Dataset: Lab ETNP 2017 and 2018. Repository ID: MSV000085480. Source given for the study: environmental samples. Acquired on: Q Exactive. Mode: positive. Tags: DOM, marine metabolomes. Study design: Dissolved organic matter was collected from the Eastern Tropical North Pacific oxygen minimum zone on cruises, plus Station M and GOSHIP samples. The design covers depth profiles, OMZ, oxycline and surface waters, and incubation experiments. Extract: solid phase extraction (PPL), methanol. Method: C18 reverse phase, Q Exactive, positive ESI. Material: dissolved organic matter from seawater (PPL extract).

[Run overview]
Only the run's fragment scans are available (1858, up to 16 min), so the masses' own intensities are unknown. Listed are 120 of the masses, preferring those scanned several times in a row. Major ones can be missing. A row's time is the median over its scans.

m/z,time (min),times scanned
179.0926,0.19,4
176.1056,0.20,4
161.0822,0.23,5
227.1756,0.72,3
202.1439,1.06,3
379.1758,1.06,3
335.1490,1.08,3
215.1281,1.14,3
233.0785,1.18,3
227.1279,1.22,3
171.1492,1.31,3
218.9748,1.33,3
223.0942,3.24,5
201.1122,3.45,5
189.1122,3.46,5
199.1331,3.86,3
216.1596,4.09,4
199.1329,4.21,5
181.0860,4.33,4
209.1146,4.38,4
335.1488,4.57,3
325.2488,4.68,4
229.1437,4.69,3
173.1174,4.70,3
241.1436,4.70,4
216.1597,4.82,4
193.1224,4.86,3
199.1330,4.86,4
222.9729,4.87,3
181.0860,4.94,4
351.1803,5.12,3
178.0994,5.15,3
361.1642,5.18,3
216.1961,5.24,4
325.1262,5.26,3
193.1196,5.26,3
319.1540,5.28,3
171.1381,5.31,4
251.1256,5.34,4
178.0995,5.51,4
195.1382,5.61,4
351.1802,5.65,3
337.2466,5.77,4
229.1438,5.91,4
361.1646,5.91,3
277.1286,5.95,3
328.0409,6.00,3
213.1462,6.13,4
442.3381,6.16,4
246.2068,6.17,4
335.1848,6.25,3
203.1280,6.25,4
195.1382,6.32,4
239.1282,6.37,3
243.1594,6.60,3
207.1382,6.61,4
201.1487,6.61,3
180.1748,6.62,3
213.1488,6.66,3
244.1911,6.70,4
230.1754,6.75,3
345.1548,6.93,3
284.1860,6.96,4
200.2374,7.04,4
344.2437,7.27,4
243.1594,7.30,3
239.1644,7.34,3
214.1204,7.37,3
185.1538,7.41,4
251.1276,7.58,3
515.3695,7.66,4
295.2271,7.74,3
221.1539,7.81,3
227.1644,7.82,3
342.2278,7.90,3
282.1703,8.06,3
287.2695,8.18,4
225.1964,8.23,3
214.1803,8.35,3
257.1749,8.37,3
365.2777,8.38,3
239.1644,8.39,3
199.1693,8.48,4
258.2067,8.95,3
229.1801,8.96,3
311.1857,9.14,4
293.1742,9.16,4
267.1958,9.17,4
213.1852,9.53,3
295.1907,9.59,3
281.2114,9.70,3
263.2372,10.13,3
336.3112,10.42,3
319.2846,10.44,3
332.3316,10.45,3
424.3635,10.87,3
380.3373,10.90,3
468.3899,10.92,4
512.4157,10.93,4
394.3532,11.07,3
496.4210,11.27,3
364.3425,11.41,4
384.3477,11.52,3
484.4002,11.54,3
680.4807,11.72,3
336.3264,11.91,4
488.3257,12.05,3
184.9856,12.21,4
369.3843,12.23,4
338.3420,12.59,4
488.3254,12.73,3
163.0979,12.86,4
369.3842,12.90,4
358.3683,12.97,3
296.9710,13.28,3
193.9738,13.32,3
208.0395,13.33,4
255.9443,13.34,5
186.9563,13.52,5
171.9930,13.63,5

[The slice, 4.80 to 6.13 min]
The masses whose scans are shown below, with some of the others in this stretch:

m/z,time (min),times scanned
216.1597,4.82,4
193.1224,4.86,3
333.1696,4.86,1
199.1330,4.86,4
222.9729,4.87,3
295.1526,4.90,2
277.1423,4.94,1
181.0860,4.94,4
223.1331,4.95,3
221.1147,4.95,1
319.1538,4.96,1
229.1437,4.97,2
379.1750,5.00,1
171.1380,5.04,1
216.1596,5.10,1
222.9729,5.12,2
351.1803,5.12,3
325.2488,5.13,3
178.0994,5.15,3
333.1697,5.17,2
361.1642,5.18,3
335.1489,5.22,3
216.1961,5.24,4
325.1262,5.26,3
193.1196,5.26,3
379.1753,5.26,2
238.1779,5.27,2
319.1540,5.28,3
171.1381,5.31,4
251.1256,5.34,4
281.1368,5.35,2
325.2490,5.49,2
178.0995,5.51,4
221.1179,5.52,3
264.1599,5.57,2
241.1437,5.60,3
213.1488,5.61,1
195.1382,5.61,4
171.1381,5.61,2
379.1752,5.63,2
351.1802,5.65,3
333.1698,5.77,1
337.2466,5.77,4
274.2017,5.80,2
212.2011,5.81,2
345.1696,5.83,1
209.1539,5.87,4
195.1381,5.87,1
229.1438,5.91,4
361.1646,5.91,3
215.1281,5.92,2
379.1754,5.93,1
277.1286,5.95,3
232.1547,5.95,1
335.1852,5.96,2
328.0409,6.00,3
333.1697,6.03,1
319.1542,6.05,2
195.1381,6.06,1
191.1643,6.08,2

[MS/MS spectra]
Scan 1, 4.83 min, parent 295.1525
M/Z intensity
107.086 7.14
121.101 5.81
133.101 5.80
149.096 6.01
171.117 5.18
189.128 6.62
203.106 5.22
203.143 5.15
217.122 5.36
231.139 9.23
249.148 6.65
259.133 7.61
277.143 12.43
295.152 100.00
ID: Best ion formula, uncertain: C14H24NaO5+. Another ion of the same compound would help confirm this.

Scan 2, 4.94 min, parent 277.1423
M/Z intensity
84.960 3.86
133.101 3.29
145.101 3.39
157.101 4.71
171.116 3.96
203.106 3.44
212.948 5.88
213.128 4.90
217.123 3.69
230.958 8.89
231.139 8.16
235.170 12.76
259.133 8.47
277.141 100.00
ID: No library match. No confident formula. Losses from the precursor: H2O to 259.133, C5H8O4 to 145.101. Fragments with one fitting formula: 157.101 C12H13+, 145.101 C11H13+, 133.101 C10H13+.

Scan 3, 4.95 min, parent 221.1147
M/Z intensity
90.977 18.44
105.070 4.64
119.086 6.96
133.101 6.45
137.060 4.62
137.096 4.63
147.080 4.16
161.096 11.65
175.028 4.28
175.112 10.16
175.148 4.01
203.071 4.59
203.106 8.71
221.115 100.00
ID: C11H18NaO3+; most likely C11H18O3 as [M+Na]+. No structure assigned. Another ion of the same compound would help confirm this.

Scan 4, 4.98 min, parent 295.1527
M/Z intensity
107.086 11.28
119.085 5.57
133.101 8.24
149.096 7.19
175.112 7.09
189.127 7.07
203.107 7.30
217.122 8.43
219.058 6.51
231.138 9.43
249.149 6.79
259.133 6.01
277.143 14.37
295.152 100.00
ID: Best ion formula, uncertain: C14H24NaO5+. Another ion of the same compound would help confirm this.

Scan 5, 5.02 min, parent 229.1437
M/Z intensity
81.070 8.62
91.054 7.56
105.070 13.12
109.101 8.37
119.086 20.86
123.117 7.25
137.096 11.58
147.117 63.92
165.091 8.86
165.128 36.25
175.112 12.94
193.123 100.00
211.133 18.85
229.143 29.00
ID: A weak lead: FA 12:2;O2, C12H20O4, [M+H]+.

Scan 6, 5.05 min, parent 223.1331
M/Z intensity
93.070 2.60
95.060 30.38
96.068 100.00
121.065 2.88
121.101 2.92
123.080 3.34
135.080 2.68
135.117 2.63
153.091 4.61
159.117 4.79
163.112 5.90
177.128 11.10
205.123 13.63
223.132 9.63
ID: Best ion formula, uncertain: C13H19O3+.

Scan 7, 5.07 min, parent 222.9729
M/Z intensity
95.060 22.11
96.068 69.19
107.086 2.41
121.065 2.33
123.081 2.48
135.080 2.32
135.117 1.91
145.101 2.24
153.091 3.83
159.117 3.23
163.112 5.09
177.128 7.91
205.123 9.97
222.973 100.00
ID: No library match. No confident formula.

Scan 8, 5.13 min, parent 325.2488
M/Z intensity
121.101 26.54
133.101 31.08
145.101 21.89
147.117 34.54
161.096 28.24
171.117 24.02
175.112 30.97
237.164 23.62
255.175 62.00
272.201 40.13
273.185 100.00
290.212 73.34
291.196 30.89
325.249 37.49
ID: Best ion formula, uncertain: C18H33N2O3+. This spectrum alone may not be enough to confirm it.

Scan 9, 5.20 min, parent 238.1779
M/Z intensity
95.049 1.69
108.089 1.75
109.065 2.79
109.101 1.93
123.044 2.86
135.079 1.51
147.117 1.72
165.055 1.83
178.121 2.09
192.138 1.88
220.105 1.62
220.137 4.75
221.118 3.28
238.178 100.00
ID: Ion formula C12H25NNaO2+; adduct and structure open. Another ion of the same compound would help confirm this.

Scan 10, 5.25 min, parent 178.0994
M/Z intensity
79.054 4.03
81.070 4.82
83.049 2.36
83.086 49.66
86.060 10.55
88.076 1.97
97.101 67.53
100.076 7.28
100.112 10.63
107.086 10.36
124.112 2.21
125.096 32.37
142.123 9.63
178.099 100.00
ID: [M+H]+ of C8H16ClNO; best candidate, uncertain: 8-chlorooctanamide, NC(=O)CCCCCCCCl.
Possible structures for C8H16ClNO [M+H]+ (probability):
  8-chlorooctanamide, NC(=O)CCCCCCCCl (0.64)
  something else (0.36)

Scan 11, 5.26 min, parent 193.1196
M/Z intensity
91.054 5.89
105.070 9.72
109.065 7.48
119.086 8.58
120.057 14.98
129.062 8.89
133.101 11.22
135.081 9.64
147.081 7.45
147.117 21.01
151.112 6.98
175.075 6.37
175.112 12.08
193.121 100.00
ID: Ion formula C10H18NaO2+; adduct and structure open. Another ion of the same compound would help confirm this.

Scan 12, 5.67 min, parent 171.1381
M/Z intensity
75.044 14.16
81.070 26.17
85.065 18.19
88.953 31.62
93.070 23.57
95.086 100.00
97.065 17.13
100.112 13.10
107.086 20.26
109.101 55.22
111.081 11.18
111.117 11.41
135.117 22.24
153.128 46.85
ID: C10H19O2+; most likely C10H18O2 as [M+H]+. No structure assigned.
Possible structures for C10H18O2 [M+H]+ (probability):
  3-propan-2-ylheptane-2,6-dione, CC(=O)CCC(C(C)=O)C(C)C (0.10)
  delta-Decalactone, CCCCCC1CCCC(=O)O1 (0.08)
  decane-2,9-dione, CC(=O)CCCCCCC(C)=O (0.04)
  something else (0.78)

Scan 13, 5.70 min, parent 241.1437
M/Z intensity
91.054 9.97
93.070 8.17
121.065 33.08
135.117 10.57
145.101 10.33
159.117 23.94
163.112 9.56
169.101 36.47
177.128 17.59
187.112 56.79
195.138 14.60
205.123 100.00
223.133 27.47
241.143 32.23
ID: C13H21O4+; most likely C13H20O4 as [M+H]+. No structure assigned.

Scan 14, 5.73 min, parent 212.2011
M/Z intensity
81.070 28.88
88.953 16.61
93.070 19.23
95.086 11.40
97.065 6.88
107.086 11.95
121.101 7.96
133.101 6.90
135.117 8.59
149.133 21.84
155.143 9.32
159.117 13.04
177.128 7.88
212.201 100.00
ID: Ion formula C13H26NO+; adduct and structure open.

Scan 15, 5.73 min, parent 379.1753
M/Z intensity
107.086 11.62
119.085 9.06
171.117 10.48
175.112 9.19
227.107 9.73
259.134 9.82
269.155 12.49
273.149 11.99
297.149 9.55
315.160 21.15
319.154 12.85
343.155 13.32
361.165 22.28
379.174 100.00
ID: C20H27O7+; most likely C20H26O7 as [M+H]+. No structure assigned.

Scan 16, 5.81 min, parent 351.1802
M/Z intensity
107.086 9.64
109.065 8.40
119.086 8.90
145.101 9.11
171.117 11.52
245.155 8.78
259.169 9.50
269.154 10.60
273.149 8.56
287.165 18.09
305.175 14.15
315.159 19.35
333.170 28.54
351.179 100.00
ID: C19H27O6+; most likely C19H26O6 as [M+H]+. No structure assigned.

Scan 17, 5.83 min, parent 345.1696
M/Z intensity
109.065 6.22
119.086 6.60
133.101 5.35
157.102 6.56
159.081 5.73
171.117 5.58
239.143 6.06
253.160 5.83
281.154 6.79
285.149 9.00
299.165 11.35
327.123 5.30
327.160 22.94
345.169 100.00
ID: Ion formula C20H25O5+; adduct and structure open.

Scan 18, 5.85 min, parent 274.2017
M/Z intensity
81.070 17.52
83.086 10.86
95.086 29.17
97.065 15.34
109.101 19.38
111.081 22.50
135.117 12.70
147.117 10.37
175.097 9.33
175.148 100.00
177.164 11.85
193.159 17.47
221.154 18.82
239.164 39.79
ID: C14H28NO4+; most likely C14H24O4 as [M+NH4]+. No structure assigned.

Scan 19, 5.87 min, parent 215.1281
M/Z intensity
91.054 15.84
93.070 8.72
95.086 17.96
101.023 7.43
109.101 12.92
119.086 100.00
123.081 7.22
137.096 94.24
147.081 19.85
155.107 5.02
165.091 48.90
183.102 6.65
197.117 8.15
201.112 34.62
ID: C11H19O4+; most likely C11H18O4 as [M+H]+. No structure assigned.
Possible structures for C11H18O4 [M+H]+ (probability):
  3-cyclohexyl-4-methoxy-4-oxobutanoic acid, COC(=O)C(CC(=O)O)C1CCCCC1 (0.08)
  2-(cyclohexylmethyl)-3-methoxy-3-oxopropanoic acid, COC(=O)C(CC1CCCCC1)C(=O)O (0.04)
  something else (0.88)

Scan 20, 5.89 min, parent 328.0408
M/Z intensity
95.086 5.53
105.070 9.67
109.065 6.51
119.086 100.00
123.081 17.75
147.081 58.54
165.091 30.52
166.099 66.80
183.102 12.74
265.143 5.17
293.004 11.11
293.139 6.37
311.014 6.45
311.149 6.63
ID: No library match. Tentative formulas, best first: C14H15ClNO4S+ 0.38. Losses from the precursor: H2O + NH3 to 293.004. Fragments with one fitting formula: 123.081 C8H11O+, 119.086 C9H11+, 109.065 C7H9O+, 105.070 C8H9+, 95.086 C7H11+.

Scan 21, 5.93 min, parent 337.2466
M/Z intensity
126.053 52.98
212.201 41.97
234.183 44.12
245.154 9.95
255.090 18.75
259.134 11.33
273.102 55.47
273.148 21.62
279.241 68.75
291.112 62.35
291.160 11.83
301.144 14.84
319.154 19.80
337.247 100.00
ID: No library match. No confident formula.

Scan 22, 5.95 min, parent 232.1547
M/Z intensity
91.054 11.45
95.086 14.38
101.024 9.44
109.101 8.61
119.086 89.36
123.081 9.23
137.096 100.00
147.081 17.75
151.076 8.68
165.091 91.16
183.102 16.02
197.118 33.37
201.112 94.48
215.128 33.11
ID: Elutes with scan 19, and together they fit one molecule, C11H18O4, as [M+H]+ there and [M+NH4]+ here. That would make the ion C11H22NO4+.

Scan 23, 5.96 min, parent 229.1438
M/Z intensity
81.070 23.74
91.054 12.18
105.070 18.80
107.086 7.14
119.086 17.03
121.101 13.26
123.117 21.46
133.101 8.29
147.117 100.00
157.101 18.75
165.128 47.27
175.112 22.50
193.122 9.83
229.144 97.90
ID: Level 3: C12H20O4 | [M+H]+ | FA 12:2;O2 or isomer.

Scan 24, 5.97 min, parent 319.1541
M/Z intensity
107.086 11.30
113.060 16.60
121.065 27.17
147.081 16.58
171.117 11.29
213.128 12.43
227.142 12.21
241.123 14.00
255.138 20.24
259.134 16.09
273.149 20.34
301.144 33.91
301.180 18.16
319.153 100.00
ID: Ion formula C18H23O5+; adduct and structure open.

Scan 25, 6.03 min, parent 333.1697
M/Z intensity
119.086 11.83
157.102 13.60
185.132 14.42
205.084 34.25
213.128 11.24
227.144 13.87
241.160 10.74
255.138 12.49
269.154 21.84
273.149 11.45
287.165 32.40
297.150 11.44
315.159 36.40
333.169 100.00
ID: Ion formula C19H25O5+; adduct and structure open.

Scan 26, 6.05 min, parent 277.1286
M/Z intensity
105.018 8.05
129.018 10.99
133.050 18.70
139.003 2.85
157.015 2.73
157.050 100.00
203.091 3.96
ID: C12H20O7, seen as [M+H]+. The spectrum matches Triethyl citrate, CCOC(=O)CC(O)(CC(=O)OCC)C(=O)OCC (MSI level 2).

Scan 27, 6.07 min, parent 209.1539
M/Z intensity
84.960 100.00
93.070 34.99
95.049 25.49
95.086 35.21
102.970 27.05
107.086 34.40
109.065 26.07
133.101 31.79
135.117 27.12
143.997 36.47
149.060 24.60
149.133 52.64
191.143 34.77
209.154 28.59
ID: C13H21O2+; most likely C13H20O2 as [M+H]+. No structure assigned.
Possible structures for C13H20O2 [M+H]+ (probability):
  CC(=O)C=CC12OC1(C)CCCC2(C)C (0.17)
  hydroxy-beta-ionone, CC(=O)C=CC1=C(C)CC(O)CC1(C)C (0.04)
  something else (0.79)

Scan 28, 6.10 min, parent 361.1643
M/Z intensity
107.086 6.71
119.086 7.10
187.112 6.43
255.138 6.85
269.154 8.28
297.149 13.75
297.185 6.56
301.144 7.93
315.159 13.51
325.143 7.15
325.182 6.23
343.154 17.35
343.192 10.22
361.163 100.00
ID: C20H25O6+; most likely C20H24O6 as [M+H]+. No structure assigned.

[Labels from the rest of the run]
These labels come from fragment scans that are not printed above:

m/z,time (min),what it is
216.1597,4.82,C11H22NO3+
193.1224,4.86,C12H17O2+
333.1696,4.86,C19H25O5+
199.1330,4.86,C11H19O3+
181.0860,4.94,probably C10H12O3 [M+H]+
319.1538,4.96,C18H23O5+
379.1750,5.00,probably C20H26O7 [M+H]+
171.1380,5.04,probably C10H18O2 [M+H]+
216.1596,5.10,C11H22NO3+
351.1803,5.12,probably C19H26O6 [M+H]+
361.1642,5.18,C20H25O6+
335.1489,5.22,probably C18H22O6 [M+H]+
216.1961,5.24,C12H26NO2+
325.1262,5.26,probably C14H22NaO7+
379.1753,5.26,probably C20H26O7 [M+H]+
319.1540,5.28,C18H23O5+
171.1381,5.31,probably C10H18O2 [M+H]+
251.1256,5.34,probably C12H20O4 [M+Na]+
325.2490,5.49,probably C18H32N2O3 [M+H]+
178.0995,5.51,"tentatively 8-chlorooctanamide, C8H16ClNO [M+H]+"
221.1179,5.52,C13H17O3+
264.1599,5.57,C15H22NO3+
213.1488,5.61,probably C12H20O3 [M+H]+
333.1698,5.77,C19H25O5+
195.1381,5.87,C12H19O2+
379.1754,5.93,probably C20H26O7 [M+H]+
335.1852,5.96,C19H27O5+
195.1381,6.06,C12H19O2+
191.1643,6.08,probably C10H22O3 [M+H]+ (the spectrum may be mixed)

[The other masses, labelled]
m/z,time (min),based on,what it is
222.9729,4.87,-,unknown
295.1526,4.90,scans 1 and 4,tentatively C14H24NaO5+
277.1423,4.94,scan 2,unknown
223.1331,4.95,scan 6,tentatively C13H19O3+
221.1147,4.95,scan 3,probably C11H18O3 [M+Na]+
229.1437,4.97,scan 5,"tentatively FA 12:2;O2, C12H20O4 [M+H]+"
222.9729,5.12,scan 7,unknown
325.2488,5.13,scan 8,tentatively C18H33N2O3+
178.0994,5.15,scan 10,"tentatively 8-chlorooctanamide, C8H16ClNO [M+H]+"
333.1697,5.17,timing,probably [M+H-H2O]+ of the molecule that gives 351.1803 (C19H26O6)
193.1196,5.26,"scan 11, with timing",probably [M+Na]+ of the molecule that gives 171.1381 (C10H18O2)
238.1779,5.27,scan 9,probably C12H25NNaO2+
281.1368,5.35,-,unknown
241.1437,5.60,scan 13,probably C13H20O4 [M+H]+
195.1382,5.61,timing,probably [M+H-H2O]+ of the molecule that gives 213.1488 (C12H20O3)
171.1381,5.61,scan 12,probably C10H18O2 [M+H]+
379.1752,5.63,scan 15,probably C20H26O7 [M+H]+
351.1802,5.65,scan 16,probably C19H26O6 [M+H]+
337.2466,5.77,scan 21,unknown
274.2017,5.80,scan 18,probably C14H24O4 [M+NH4]+
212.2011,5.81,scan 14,C13H26NO+
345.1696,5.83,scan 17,C20H25O5+
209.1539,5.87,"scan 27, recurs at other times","probably C13H20O2 [M+H]+ (perhaps background, or a peak's tail)"
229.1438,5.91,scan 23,"tentatively FA 12:2;O2 or an isomer, C12H20O4 [M+H]+"
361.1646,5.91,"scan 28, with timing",probably [M+H-H2O]+ of the molecule that gives 379.1754 (C20H26O7)
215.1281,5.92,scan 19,probably C11H18O4 [M+H]+
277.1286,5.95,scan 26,"putatively Triethyl citrate, C12H20O7 [M+H]+, usually a lab contaminant"
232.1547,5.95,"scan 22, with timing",probably [M+NH4]+ of the molecule that gives 215.1281 (C11H18O4)
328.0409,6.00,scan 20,unknown
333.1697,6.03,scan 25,C19H25O5+
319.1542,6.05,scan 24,C18H23O5+

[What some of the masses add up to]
- At 5.12 min, 2 masses probably come from one molecule, C19H26O6: 351.1803 [M+H]+ and 333.1697 [M+H-H2O]+.
- At 5.31 min, 2 masses probably come from one molecule, C10H18O2: 171.1381 [M+H]+ and 193.1196 [M+Na]+.
- At 5.61 min, 2 masses probably come from one molecule, C12H20O3: 213.1488 [M+H]+ and 195.1382 [M+H-H2O]+.
- At 5.92 min, 2 masses probably come from one molecule, C11H18O4: 215.1281 [M+H]+ and 232.1547 [M+NH4]+.
- At 5.93 min, 2 masses probably come from one molecule, C20H26O7: 379.1754 [M+H]+ and 361.1646 [M+H-H2O]+.